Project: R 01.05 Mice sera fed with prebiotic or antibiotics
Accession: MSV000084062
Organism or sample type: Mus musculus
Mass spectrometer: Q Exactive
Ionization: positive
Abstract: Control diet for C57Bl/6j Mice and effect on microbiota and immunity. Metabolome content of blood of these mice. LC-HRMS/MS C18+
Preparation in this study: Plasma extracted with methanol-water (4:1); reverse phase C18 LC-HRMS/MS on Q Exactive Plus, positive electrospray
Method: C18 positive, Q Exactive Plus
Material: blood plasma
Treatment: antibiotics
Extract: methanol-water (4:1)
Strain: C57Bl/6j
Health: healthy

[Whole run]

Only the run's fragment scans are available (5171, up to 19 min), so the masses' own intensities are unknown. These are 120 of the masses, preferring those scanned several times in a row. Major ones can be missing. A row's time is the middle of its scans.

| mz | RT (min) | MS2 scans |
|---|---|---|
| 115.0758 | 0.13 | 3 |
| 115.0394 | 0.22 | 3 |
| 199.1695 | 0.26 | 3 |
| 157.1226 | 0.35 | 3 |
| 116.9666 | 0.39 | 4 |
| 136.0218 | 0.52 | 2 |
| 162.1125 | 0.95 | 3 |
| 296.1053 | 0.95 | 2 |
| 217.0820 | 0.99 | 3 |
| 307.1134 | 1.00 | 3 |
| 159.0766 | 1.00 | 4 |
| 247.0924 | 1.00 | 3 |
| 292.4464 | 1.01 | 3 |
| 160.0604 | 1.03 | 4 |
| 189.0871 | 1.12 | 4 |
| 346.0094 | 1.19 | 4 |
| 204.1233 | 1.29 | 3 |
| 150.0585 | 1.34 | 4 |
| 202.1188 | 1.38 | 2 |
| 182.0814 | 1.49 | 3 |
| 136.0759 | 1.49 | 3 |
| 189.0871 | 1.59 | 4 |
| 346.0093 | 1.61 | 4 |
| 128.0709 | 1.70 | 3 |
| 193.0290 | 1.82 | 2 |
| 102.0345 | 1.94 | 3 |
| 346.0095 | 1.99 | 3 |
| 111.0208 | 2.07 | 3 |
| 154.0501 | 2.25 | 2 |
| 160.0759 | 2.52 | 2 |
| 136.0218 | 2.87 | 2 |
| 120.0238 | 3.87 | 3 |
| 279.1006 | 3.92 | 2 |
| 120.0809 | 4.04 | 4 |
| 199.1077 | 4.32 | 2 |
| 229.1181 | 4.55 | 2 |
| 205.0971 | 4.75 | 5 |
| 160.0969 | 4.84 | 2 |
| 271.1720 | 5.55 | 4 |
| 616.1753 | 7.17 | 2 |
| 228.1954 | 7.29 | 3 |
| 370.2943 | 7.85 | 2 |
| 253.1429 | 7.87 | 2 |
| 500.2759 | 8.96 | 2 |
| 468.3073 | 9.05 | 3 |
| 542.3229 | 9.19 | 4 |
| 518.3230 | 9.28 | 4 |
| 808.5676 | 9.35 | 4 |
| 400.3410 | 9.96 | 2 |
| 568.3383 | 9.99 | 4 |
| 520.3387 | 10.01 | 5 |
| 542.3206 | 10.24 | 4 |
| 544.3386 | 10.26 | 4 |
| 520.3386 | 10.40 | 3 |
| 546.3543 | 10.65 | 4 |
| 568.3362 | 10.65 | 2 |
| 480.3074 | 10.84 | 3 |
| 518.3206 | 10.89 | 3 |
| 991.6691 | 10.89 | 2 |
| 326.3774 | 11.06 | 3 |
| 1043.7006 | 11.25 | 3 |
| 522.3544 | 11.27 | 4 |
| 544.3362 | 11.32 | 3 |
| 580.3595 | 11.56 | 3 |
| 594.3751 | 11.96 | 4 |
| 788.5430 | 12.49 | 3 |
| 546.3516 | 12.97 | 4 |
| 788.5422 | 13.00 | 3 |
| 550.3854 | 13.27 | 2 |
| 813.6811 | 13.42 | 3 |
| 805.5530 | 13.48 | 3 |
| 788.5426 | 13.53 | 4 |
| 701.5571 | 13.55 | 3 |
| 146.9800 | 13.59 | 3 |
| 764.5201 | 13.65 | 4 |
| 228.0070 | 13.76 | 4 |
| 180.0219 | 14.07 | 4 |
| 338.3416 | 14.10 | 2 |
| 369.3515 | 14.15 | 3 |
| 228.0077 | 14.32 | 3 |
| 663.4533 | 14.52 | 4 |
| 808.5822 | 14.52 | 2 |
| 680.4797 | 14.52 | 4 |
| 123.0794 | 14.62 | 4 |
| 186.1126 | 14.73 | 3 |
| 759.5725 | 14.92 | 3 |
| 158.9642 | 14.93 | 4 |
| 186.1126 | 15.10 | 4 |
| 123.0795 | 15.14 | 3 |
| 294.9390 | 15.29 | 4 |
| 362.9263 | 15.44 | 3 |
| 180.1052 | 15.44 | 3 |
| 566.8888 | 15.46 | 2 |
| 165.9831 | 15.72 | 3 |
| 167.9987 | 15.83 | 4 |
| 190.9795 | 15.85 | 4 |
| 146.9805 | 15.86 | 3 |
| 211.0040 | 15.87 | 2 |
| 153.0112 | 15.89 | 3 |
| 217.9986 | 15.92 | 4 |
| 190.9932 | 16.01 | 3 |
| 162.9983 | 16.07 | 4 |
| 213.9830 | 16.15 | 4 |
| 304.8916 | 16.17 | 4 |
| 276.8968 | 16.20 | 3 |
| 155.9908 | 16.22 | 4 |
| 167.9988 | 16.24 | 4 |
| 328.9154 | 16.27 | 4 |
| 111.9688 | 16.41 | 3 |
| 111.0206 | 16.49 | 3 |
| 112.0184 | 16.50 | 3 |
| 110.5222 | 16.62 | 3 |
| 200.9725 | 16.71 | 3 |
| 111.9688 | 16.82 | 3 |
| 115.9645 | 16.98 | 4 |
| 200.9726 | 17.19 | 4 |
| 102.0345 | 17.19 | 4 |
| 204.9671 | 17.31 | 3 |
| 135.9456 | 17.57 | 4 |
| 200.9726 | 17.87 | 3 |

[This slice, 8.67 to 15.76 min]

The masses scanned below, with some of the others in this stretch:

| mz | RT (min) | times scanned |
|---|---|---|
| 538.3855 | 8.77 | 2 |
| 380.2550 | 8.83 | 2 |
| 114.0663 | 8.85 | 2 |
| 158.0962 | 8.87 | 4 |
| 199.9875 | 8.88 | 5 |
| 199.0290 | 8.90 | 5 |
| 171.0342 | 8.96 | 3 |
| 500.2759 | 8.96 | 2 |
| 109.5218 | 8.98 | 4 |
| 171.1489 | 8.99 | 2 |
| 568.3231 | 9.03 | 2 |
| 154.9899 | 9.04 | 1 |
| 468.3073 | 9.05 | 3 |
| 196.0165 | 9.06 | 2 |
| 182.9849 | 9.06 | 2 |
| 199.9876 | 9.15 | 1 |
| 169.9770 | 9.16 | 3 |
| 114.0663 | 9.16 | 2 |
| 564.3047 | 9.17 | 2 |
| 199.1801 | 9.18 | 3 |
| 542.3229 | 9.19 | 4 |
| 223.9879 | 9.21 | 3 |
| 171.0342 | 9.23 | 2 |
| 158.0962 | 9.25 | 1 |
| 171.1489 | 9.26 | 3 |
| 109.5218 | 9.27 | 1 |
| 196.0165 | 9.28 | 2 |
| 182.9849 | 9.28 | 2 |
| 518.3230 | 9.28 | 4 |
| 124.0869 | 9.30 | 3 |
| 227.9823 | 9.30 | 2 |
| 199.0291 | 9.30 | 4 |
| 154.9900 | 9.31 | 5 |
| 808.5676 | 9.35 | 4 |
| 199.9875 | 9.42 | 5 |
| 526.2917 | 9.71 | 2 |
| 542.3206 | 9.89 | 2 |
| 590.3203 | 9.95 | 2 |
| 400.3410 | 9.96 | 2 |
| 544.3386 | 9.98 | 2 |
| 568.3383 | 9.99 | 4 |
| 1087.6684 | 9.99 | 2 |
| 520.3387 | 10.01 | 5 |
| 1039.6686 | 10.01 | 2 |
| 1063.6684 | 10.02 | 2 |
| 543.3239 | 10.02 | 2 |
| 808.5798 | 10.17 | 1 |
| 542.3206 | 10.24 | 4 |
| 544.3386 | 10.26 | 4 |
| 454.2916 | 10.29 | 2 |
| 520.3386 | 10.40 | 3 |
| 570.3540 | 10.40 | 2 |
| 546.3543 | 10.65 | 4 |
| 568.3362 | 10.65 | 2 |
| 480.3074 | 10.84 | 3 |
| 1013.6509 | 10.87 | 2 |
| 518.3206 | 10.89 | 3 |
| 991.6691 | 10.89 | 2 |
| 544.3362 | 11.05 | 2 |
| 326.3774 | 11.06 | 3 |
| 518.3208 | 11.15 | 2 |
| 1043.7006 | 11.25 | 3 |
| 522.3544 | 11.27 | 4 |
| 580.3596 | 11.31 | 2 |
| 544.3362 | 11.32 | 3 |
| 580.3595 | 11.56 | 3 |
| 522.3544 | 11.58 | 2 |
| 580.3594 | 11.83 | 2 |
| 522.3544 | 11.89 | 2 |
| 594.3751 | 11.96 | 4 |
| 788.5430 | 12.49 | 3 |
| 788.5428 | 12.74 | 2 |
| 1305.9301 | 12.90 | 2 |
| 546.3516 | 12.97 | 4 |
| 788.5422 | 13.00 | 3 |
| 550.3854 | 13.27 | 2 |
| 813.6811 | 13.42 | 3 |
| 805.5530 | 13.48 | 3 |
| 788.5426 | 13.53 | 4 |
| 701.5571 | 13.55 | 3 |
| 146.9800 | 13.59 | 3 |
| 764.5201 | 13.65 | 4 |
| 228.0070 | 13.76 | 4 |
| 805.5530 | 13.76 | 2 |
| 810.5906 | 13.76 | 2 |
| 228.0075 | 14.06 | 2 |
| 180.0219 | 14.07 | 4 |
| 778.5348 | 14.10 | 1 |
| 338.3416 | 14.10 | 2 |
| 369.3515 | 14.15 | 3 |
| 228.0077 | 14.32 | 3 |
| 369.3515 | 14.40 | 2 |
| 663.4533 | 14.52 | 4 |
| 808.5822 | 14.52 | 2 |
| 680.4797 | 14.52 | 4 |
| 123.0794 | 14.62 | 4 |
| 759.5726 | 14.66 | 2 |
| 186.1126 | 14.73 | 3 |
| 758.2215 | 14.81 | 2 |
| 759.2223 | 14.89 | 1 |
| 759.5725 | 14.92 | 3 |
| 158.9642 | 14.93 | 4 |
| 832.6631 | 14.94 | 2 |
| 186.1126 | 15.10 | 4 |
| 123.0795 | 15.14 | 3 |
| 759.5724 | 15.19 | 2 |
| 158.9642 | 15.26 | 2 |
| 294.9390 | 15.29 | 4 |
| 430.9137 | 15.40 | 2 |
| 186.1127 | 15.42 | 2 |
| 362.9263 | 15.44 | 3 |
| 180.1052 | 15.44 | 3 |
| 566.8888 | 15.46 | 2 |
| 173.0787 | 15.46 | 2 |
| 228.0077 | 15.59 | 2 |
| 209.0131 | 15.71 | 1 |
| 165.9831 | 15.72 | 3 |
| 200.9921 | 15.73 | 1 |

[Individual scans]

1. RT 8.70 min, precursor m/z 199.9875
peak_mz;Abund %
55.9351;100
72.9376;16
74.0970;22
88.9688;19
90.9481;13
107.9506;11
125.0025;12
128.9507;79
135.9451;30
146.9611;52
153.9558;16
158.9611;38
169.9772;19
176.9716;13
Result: Likely inorganic or metal-containing ion.

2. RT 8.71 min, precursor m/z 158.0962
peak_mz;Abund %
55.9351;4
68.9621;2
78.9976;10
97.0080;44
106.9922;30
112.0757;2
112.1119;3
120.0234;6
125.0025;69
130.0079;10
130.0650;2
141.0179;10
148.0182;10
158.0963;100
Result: Ion formula probably C11H12N+. May be an in-source fragment. Some main peaks are unassigned, so the spectrum may be mixed.

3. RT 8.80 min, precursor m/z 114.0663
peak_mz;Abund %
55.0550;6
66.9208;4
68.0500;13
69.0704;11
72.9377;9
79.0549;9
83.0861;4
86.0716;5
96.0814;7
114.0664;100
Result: Ion formula C4H8N3O+; adduct and structure open.

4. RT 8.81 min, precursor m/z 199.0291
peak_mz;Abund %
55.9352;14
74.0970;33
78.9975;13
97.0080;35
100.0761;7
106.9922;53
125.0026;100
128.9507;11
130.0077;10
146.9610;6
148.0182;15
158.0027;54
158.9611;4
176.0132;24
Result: No annotation.

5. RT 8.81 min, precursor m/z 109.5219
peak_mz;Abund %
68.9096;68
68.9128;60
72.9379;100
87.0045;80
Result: Likely inorganic or metal-containing ion.

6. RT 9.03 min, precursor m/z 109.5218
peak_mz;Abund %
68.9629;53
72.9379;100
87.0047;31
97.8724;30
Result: Likely inorganic or metal-containing ion.

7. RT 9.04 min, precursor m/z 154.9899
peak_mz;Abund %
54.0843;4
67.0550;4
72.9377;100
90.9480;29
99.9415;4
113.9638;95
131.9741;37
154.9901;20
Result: Likely inorganic or metal-containing ion.

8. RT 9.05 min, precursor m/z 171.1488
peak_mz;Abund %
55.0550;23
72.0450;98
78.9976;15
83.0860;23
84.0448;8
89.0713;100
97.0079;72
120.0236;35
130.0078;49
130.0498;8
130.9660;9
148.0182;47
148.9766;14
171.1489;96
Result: C9H19N2O+; most likely C9H18N2O as [M+H]+. No structure assigned.
Ranked candidates for C9H18N2O [M+H]+: 3-Cyclohexyl-1,1-dimethylurea, CN(C)C(=O)NC1CCCCC1: 43%; something else: 57%
Fragment ions: 55.0550: C4H7+; 72.0450: C3H6NO+ (C6H13N lost); 83.0860: C6H11+ (C3H8N2O lost); 84.0448: C4H6NO+ (C5H13N lost); 89.0713: C3H9N2O+ (C6H10 lost); 171.1489: C9H19N2O+ (precursor)

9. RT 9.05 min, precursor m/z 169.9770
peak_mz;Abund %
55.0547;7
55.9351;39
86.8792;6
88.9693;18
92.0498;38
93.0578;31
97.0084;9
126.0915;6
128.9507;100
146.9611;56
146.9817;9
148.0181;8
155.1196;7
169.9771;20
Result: Likely inorganic or metal-containing ion.

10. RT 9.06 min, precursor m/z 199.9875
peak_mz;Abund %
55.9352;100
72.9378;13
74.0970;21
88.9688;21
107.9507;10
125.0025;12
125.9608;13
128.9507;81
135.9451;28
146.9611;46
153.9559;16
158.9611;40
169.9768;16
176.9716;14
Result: Likely inorganic or metal-containing ion.

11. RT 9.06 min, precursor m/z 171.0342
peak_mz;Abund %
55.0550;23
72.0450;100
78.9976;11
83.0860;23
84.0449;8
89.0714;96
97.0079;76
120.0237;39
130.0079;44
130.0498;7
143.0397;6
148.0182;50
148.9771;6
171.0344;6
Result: Unknown.

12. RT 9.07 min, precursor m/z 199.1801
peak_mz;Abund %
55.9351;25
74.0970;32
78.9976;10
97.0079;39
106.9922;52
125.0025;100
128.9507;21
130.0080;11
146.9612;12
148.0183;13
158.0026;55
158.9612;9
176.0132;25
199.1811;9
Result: Ion formula probably C11H23N2O+. Some main peaks are unassigned, so the spectrum may be mixed.

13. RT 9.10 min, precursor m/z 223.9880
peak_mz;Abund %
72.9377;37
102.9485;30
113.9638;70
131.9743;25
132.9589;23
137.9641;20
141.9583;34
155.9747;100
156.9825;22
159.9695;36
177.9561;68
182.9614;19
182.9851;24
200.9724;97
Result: Likely inorganic or metal-containing ion.

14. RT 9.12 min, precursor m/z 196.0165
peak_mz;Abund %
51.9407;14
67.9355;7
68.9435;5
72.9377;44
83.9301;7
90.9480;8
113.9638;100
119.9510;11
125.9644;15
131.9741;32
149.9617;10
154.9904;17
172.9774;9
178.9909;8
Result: Likely inorganic or metal-containing ion.

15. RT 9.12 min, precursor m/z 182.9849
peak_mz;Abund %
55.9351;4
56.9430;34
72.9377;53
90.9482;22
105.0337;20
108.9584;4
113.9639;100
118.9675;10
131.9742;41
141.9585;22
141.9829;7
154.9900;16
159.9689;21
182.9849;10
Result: Likely inorganic or metal-containing ion.

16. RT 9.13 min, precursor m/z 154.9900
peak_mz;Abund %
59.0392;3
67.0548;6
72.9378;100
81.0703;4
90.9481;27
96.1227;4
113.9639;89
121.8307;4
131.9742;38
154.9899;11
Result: Likely inorganic or metal-containing ion.

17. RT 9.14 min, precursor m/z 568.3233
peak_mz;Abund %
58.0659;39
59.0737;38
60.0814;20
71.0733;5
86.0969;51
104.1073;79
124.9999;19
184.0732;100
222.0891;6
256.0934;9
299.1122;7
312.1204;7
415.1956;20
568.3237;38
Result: Tentatively the lipid PC 18:1;O2 (C26H50NO10P, [M+H]+).
Fragment ions: 58.0659: C3H8N+; 60.0814: C3H10N+; 86.0969: C5H12N+; 104.1073: C5H14NO+; 124.9999: C2H6O4P+; 184.0732: C5H15NO4P+; 222.0891: C8H17NO4P+; 299.1122: C14H19O7+; 312.1204: C11H23NO7P+; 568.3237: C26H51NO10P+ (precursor)

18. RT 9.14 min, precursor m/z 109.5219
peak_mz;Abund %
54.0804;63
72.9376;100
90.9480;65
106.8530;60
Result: Likely inorganic or metal-containing ion.

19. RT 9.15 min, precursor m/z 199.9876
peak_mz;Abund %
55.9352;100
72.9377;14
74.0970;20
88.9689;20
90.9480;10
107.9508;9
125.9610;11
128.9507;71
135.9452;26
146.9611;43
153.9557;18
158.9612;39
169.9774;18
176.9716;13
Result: Likely inorganic or metal-containing ion.

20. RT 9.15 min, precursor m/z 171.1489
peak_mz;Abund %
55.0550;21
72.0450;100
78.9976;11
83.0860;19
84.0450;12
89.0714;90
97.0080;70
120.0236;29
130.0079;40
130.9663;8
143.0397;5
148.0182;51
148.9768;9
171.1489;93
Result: C9H19N2O+; most likely C9H18N2O as [M+H]+. No structure assigned.
Ranked candidates for C9H18N2O [M+H]+: 3-Cyclohexyl-1,1-dimethylurea, CN(C)C(=O)NC1CCCCC1: 43%; something else: 57%
Fragment ions: 55.0550: C4H7+; 72.0450: C3H6NO+ (C6H13N lost); 83.0860: C6H11+ (C3H8N2O lost); 84.0450: C4H6NO+ (C5H13N lost); 89.0714: C3H9N2O+ (C6H10 lost); 171.1489: C9H19N2O+ (precursor)

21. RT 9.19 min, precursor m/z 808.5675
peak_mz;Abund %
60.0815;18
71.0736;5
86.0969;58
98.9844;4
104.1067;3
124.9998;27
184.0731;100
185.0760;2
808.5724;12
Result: Tentatively CCCCCCCCCCCCCCCC(=O)OCC(COP(=O)([O-])OCC[N+](C)(C)C)OC(=O)CCCCCCCC1OOC(CCCCCCCC)O1 or a related isomer (C42H82NO11P, [M+H]+). Class: Glycerophospholipids.
Ranked candidates for C42H82NO11P [M+H]+: CCCCCCCCCCCCCCCC(=O)OCC(COP(=O)([O-])OCC[N+](C)(C)C)OC(=O)CCCCCCCC1OOC(CCCCCCCC)O1: 31%; something else: 69%
Fragment ions: 60.0815: C3H10N+; 86.0969: C5H12N+; 124.9998: C2H6O4P+; 184.0731: C5H15NO4P+; 808.5724: C42H83NO11P+ (precursor)

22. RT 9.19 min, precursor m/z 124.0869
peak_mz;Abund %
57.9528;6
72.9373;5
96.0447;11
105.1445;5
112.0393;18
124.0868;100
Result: Ion formula probably C6H10N3+.

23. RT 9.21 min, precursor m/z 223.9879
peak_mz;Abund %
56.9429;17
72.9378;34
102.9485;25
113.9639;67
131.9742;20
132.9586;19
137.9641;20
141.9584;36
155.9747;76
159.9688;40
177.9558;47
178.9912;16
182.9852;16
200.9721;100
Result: Likely inorganic or metal-containing ion.

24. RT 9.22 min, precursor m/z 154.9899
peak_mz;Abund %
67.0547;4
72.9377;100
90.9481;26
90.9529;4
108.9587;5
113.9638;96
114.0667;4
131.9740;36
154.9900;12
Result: Likely inorganic or metal-containing ion.

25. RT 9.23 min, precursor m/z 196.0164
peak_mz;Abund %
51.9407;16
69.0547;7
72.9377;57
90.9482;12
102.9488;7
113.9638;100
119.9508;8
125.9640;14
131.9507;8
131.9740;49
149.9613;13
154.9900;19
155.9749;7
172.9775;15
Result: Likely inorganic or metal-containing ion.

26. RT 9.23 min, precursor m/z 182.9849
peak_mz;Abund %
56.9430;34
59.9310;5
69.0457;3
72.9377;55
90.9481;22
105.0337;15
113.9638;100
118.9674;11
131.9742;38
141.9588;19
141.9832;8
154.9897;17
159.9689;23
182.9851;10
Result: Likely inorganic or metal-containing ion.

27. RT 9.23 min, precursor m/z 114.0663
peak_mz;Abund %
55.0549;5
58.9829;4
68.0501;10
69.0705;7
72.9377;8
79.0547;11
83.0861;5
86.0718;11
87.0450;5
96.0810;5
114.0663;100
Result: Ion formula C4H8N3O+; adduct and structure open.

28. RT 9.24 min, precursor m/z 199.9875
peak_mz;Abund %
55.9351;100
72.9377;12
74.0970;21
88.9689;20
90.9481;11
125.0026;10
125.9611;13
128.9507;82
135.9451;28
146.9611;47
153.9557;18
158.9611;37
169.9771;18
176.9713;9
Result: Likely inorganic or metal-containing ion.

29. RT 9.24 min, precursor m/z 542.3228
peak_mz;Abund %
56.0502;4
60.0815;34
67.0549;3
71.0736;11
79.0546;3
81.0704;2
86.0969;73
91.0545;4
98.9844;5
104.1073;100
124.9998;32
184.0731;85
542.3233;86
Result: lysophosphatidylcholine; LPC 20:5; C28H48NO7P; [M+H]+.
Fragment ions: 60.0815: C3H10N+; 86.0969: C5H12N+; 98.9844: H4O4P+; 104.1073: C5H14NO+; 124.9998: C2H6O4P+; 184.0731: C5H15NO4P+; 542.3233: C28H49NO7P+ (precursor)

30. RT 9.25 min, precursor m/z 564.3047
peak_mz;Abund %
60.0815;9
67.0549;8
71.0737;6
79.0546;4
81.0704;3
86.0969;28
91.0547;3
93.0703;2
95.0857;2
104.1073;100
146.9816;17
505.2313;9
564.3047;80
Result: Elutes with scan 29, and together they fit one molecule, C28H48NO7P, as [M+H]+ there and [M+Na]+ here. Tentatively the lipid LPC 20:5 (C28H48NO7P, [M+Na]+).
Fragment ions: 60.0815: C3H10N+; 67.0549: C5H7+; 79.0546: C6H7+; 86.0969: C5H12N+; 104.1073: C5H14NO+; 146.9816: C2H5NaO4P+; 505.2313: C25H39NaO7P+ (C3H9N lost); 564.3047: C28H48NNaO7P+ (precursor)

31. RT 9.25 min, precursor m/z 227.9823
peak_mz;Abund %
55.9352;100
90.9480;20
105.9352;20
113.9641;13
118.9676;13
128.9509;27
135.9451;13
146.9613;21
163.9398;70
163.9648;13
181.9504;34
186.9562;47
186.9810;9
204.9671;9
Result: Likely inorganic or metal-containing ion.

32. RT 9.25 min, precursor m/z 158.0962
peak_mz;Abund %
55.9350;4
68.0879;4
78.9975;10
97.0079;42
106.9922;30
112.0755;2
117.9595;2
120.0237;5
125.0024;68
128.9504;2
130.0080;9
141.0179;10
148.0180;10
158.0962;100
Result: Ion formula probably C11H12N+. May be an in-source fragment. Some main peaks are unassigned, so the spectrum may be mixed.

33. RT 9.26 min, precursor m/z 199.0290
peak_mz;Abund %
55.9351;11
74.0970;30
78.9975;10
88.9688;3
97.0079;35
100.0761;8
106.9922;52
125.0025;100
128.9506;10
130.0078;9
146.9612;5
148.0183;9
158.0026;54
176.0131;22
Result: Unknown.

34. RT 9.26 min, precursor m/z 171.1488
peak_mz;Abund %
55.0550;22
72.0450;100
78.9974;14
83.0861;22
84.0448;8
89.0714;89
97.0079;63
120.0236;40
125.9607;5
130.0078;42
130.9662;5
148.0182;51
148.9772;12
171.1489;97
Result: C9H19N2O+; most likely C9H18N2O as [M+H]+. No structure assigned.
Ranked candidates for C9H18N2O [M+H]+: 3-Cyclohexyl-1,1-dimethylurea, CN(C)C(=O)NC1CCCCC1: 43%; something else: 57%
Fragment ions: 55.0550: C4H7+; 72.0450: C3H6NO+ (C6H13N lost); 83.0861: C6H11+ (C3H8N2O lost); 84.0448: C4H6NO+ (C5H13N lost); 89.0714: C3H9N2O+ (C6H10 lost); 171.1489: C9H19N2O+ (precursor)

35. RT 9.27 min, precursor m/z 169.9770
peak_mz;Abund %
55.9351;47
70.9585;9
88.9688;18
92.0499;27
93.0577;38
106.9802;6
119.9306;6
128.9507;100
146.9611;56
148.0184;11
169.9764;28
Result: Likely inorganic or metal-containing ion.

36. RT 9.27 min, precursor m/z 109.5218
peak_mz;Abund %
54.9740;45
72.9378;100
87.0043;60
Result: Likely inorganic or metal-containing ion. This scan alone may not settle the call.

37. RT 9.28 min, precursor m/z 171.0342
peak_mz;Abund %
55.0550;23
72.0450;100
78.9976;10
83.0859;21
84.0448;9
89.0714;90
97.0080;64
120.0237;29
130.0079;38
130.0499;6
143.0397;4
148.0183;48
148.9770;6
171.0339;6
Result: No confident match or formula.

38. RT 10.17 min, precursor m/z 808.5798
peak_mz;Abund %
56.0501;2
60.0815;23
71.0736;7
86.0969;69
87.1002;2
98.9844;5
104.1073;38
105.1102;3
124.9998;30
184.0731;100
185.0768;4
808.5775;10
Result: PC 38:5, C46H82NO8P, [M+H]+; phosphatidylcholine by its class-specific fragments. Sum composition; the individual chains are not resolved.
Fragment ions: 60.0815: C3H10N+; 86.0969: C5H12N+; 98.9844: H4O4P+; 104.1073: C5H14NO+; 124.9998: C2H6O4P+; 184.0731: C5H15NO4P+; 808.5775: C46H83NO8P+ (precursor)

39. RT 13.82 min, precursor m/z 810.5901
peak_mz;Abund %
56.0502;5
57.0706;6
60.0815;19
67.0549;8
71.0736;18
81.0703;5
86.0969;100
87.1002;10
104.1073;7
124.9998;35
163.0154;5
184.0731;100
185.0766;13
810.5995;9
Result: Not annotated.

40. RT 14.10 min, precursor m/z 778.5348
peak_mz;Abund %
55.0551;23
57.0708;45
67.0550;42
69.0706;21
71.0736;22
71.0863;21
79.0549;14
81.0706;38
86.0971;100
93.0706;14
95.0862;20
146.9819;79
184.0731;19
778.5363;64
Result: [M+Na]+ of PC 34:3, C42H78NO8P.
Fragment ions: 55.0551: C4H7+; 57.0708: C4H9+; 67.0550: C5H7+; 69.0706: C5H9+; 71.0863: C5H11+; 79.0549: C6H7+; 81.0706: C6H9+; 86.0971: C5H12N+; 93.0706: C7H9+; 95.0862: C7H11+; 146.9819: C2H5NaO4P+; 778.5363: C42H78NNaO8P+ (precursor)

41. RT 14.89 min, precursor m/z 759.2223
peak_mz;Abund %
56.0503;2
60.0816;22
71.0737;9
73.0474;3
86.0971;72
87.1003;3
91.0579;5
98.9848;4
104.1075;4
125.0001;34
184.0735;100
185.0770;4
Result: No annotation.

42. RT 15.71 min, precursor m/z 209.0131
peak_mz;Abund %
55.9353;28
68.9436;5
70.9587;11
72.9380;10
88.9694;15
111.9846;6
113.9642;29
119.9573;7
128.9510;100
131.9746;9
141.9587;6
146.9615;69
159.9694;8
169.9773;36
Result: Likely inorganic or metal-containing ion.

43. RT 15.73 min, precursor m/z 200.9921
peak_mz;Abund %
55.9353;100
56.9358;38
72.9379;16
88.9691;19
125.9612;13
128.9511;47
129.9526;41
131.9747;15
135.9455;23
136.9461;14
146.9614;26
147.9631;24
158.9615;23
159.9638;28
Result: Likely inorganic or metal-containing ion.

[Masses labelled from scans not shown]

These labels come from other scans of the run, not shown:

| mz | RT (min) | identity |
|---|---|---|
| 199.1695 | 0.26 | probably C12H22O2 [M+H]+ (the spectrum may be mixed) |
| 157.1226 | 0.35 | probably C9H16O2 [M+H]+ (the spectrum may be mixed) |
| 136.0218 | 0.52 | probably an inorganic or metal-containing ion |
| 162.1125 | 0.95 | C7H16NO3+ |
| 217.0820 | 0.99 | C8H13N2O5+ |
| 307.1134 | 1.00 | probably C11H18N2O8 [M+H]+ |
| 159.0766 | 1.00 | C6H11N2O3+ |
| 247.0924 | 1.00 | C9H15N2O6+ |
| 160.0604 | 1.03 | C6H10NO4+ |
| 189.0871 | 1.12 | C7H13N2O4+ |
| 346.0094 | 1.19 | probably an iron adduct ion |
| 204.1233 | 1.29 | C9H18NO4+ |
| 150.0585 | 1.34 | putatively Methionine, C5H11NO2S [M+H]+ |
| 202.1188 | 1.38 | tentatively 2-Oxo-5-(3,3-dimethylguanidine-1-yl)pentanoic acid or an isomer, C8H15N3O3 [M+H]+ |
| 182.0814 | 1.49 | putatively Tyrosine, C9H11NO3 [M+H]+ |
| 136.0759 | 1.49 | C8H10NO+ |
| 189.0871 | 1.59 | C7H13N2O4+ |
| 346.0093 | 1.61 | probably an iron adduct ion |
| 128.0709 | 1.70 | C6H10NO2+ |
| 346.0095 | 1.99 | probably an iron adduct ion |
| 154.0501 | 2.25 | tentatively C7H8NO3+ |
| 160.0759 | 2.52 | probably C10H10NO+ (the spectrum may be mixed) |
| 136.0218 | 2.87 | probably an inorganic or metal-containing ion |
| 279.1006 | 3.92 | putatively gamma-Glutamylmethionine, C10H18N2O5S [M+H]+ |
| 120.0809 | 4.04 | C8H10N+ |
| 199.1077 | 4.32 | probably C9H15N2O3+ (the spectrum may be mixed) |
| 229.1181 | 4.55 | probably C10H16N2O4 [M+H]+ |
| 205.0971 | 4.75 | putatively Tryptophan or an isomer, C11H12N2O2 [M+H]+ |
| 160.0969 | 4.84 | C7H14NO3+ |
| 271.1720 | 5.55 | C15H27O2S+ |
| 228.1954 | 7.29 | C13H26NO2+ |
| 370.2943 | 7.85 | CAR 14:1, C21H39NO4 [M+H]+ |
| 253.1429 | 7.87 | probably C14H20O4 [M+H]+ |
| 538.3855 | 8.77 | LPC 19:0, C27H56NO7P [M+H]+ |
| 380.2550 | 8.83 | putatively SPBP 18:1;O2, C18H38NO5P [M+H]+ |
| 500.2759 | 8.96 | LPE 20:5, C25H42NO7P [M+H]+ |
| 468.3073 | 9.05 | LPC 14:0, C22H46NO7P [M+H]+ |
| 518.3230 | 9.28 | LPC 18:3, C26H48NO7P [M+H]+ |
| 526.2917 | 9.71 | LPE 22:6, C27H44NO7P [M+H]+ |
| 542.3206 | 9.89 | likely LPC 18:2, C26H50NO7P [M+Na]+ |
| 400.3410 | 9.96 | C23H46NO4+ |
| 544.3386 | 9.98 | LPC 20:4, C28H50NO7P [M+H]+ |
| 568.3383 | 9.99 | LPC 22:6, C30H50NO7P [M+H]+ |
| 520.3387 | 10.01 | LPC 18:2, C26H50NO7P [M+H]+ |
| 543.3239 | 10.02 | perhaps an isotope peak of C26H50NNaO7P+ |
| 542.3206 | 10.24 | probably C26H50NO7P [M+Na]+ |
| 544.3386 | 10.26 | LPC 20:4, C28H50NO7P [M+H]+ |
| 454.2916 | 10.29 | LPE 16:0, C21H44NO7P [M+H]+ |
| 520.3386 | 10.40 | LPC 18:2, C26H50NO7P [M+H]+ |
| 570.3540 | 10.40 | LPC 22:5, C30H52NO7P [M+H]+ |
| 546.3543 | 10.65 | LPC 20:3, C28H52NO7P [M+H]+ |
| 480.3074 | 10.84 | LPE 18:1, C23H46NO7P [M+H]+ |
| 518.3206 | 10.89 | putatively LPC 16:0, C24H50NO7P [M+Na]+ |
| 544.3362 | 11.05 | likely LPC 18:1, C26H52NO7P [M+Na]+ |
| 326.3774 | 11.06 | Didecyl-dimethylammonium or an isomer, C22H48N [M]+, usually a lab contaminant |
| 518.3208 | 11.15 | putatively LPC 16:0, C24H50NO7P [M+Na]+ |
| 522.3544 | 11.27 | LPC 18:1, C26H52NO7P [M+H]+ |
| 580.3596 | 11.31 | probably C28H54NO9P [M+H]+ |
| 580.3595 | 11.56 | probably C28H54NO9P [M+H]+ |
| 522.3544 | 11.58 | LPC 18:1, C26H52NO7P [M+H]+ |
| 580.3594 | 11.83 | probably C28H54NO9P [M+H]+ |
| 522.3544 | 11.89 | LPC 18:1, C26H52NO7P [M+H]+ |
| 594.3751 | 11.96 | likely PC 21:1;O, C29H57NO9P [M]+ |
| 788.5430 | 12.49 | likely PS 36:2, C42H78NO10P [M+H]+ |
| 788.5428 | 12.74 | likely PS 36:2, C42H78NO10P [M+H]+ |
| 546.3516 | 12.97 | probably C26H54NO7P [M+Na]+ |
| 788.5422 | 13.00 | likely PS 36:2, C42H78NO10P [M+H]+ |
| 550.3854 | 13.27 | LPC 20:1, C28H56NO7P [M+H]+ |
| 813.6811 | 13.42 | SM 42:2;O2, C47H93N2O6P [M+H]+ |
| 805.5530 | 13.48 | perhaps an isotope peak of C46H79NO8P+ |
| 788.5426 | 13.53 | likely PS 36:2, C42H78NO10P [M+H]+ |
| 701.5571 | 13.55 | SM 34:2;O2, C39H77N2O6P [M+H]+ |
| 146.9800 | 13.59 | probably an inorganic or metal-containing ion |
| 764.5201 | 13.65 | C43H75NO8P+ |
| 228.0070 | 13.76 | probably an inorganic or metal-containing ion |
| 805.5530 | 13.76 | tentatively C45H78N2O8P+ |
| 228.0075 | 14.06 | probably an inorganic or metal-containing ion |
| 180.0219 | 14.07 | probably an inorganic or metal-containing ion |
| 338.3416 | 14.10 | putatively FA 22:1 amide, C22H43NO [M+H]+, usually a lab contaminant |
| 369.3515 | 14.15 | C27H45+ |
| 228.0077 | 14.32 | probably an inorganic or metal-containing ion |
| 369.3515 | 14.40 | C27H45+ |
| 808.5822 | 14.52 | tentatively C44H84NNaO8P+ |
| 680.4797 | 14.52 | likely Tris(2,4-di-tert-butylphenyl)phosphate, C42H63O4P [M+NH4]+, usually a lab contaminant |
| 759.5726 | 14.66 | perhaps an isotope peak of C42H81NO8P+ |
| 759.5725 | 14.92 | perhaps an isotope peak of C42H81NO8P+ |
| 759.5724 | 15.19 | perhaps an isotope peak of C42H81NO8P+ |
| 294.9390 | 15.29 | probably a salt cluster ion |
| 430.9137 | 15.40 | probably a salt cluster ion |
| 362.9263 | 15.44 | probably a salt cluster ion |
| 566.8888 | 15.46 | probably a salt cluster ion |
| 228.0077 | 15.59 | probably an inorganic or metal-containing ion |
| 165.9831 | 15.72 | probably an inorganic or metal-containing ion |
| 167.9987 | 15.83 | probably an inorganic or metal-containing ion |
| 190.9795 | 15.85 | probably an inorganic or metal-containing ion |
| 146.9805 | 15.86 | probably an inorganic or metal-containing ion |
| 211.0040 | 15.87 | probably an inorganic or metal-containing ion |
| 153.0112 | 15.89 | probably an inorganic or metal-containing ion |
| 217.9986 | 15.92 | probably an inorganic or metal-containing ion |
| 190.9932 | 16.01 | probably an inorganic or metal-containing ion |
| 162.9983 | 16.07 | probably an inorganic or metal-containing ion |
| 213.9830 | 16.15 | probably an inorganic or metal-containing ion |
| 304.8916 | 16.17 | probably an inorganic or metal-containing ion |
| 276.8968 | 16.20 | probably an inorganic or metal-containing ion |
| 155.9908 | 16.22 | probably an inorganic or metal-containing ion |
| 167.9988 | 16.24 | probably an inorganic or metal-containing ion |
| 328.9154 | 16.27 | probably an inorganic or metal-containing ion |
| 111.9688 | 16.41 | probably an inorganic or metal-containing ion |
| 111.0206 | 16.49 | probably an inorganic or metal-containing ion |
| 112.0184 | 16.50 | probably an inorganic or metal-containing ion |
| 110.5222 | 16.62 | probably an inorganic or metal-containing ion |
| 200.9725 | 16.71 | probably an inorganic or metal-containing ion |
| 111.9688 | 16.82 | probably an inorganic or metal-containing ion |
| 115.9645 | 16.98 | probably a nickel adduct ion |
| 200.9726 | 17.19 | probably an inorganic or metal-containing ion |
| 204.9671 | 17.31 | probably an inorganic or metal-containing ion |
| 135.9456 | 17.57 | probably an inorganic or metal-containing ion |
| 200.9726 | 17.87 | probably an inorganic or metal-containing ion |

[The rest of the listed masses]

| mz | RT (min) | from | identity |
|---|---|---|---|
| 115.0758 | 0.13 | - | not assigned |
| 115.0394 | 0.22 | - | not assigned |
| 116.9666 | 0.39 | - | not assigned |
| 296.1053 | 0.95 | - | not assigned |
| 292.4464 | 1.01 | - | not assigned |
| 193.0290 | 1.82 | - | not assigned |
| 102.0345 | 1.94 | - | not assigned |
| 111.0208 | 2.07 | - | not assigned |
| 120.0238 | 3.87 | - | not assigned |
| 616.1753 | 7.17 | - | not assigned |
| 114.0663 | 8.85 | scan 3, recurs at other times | probably C4H8N3O+ (perhaps background, or a peak's tail) |
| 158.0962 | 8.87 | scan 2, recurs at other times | tentatively C11H12N+ (the spectrum may be mixed) (perhaps background, or a peak's tail) |
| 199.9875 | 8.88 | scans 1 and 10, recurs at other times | probably an inorganic or metal-containing ion (perhaps background, or a peak's tail) |
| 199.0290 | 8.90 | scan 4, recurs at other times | not assigned (perhaps background, or a peak's tail) |
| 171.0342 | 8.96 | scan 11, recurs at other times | not assigned (perhaps background, or a peak's tail) |
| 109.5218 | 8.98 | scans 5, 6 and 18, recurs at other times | probably an inorganic or metal-containing ion (perhaps background, or a peak's tail) |
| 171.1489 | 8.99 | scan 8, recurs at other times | probably C9H18N2O [M+H]+ (perhaps background, or a peak's tail) |
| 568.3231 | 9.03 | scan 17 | tentatively PC 18:1;O2, C26H50NO10P [M+H]+ |
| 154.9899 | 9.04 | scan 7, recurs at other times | probably an inorganic or metal-containing ion (perhaps background, or a peak's tail) |
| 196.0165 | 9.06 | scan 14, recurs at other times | probably an inorganic or metal-containing ion (perhaps background, or a peak's tail) |
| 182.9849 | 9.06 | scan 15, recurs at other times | probably an inorganic or metal-containing ion (perhaps background, or a peak's tail) |
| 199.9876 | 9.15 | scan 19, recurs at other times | probably an inorganic or metal-containing ion (perhaps background, or a peak's tail) |
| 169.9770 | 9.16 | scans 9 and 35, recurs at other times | probably an inorganic or metal-containing ion (perhaps background, or a peak's tail) |
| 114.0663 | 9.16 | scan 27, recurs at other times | probably C4H8N3O+ (perhaps background, or a peak's tail) |
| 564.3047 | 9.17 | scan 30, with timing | probably [M+Na]+ of the molecule that gives 542.3229 (LPC 20:5) |
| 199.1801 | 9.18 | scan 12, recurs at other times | tentatively C11H23N2O+ (the spectrum may be mixed) (perhaps background, or a peak's tail) |
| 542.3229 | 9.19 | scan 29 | LPC 20:5, C28H48NO7P [M+H]+ |
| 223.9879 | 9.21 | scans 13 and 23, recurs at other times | probably an inorganic or metal-containing ion (perhaps background, or a peak's tail) |
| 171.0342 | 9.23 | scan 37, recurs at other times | not assigned (perhaps background, or a peak's tail) |
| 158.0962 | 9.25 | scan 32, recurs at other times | tentatively C11H12N+ (the spectrum may be mixed) (perhaps background, or a peak's tail) |
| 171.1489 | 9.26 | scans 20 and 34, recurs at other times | probably C9H18N2O [M+H]+ (perhaps background, or a peak's tail) |
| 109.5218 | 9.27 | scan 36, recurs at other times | probably an inorganic or metal-containing ion (perhaps background, or a peak's tail) |
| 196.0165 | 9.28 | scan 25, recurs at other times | probably an inorganic or metal-containing ion (perhaps background, or a peak's tail) |
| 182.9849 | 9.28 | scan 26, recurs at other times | probably an inorganic or metal-containing ion (perhaps background, or a peak's tail) |
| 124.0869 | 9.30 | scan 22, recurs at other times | tentatively C6H10N3+ (perhaps background, or a peak's tail) |
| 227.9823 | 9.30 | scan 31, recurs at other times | probably an inorganic or metal-containing ion (perhaps background, or a peak's tail) |
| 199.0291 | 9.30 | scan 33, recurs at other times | not assigned (perhaps background, or a peak's tail) |
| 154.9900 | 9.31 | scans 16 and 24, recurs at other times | probably an inorganic or metal-containing ion (perhaps background, or a peak's tail) |
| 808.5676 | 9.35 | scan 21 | tentatively CCCCCCCCCCCCCCCC(=O)OCC(COP(=O)([O-])OCC[N+](C)(C)C)OC(=O)CCCCCCCC1OOC(CCCCCCCC)O1 or an isomer, C42H82NO11P [M+H]+ |
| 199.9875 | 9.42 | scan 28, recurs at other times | probably an inorganic or metal-containing ion (perhaps background, or a peak's tail) |
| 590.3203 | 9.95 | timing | probably [M+Na]+ of the molecule that gives 568.3383 (LPC 22:6) |
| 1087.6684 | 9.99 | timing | probably [2M+H]+ of the molecule that gives 544.3386 (LPC 20:4) |
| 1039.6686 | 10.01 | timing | probably [2M+H]+ of the molecule that gives 520.3387 (LPC 18:2) |
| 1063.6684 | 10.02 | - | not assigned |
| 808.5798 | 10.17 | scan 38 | PC 38:5, C46H82NO8P [M+H]+ |
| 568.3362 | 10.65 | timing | probably [M+Na]+ of the molecule that gives 546.3543 (LPC 20:3) |
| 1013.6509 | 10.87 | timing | probably [2M+Na]+ of the molecule that gives 518.3206 (putatively LPC 16:0) |
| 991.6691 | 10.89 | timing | probably [2M+H]+ of the molecule that gives 518.3206 (putatively LPC 16:0) |
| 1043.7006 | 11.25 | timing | probably [2M+H]+ of the molecule that gives 522.3544 (LPC 18:1) |
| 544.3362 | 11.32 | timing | probably [M+Na]+ of the molecule that gives 522.3544 (LPC 18:1) |
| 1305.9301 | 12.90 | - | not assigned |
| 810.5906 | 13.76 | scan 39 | not assigned |
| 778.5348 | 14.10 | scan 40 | PC 34:3, C42H78NO8P [M+Na]+ |
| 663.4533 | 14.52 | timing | probably [M+H]+ of the molecule that gives 680.4797 (likely Tris(2,4-di-tert-butylphenyl)phosphate), usually a lab contaminant |
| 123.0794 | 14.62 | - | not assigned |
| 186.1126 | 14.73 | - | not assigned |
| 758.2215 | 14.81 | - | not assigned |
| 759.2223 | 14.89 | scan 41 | not assigned |
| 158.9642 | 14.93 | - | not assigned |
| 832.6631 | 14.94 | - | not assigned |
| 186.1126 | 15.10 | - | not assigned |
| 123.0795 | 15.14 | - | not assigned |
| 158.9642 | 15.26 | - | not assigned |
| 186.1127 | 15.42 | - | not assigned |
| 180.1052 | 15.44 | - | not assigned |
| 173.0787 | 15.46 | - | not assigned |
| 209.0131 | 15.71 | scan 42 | probably an inorganic or metal-containing ion |
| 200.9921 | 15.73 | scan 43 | probably an inorganic or metal-containing ion |
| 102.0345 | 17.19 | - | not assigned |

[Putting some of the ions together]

- At 9.19 min, 2 masses probably come from one molecule, LPC 20:5 (C28H48NO7P): 542.3229 [M+H]+ and 564.3047 [M+Na]+.
- At 9.98 min, 2 masses probably come from one molecule, LPC 20:4 (C28H50NO7P): 544.3386 [M+H]+ and 1087.6684 [2M+H]+.
- At 9.99 min, 2 masses probably come from one molecule, LPC 22:6 (C30H50NO7P): 568.3383 [M+H]+ and 590.3203 [M+Na]+.
- At 10.01 min, 2 masses probably come from one molecule, LPC 18:2 (C26H50NO7P): 520.3387 [M+H]+ and 1039.6686 [2M+H]+.
- At 10.65 min, 2 masses probably come from one molecule, LPC 20:3 (C28H52NO7P): 546.3543 [M+H]+ and 568.3362 [M+Na]+.
- At 10.89 min, 3 masses probably come from one molecule, putatively LPC 16:0 (C24H50NO7P): 518.3206 [M+Na]+, 991.6691 [2M+H]+ and 1013.6509 [2M+Na]+.
- At 11.27 min, 3 masses probably come from one molecule, LPC 18:1 (C26H52NO7P): 522.3544 [M+H]+, 544.3362 [M+Na]+ and 1043.7006 [2M+H]+.
- At 14.52 min, 2 masses probably come from one molecule, likely Tris(2,4-di-tert-butylphenyl)phosphate (C42H63O4P), usually a lab contaminant: 680.4797 [M+NH4]+ and 663.4533 [M+H]+.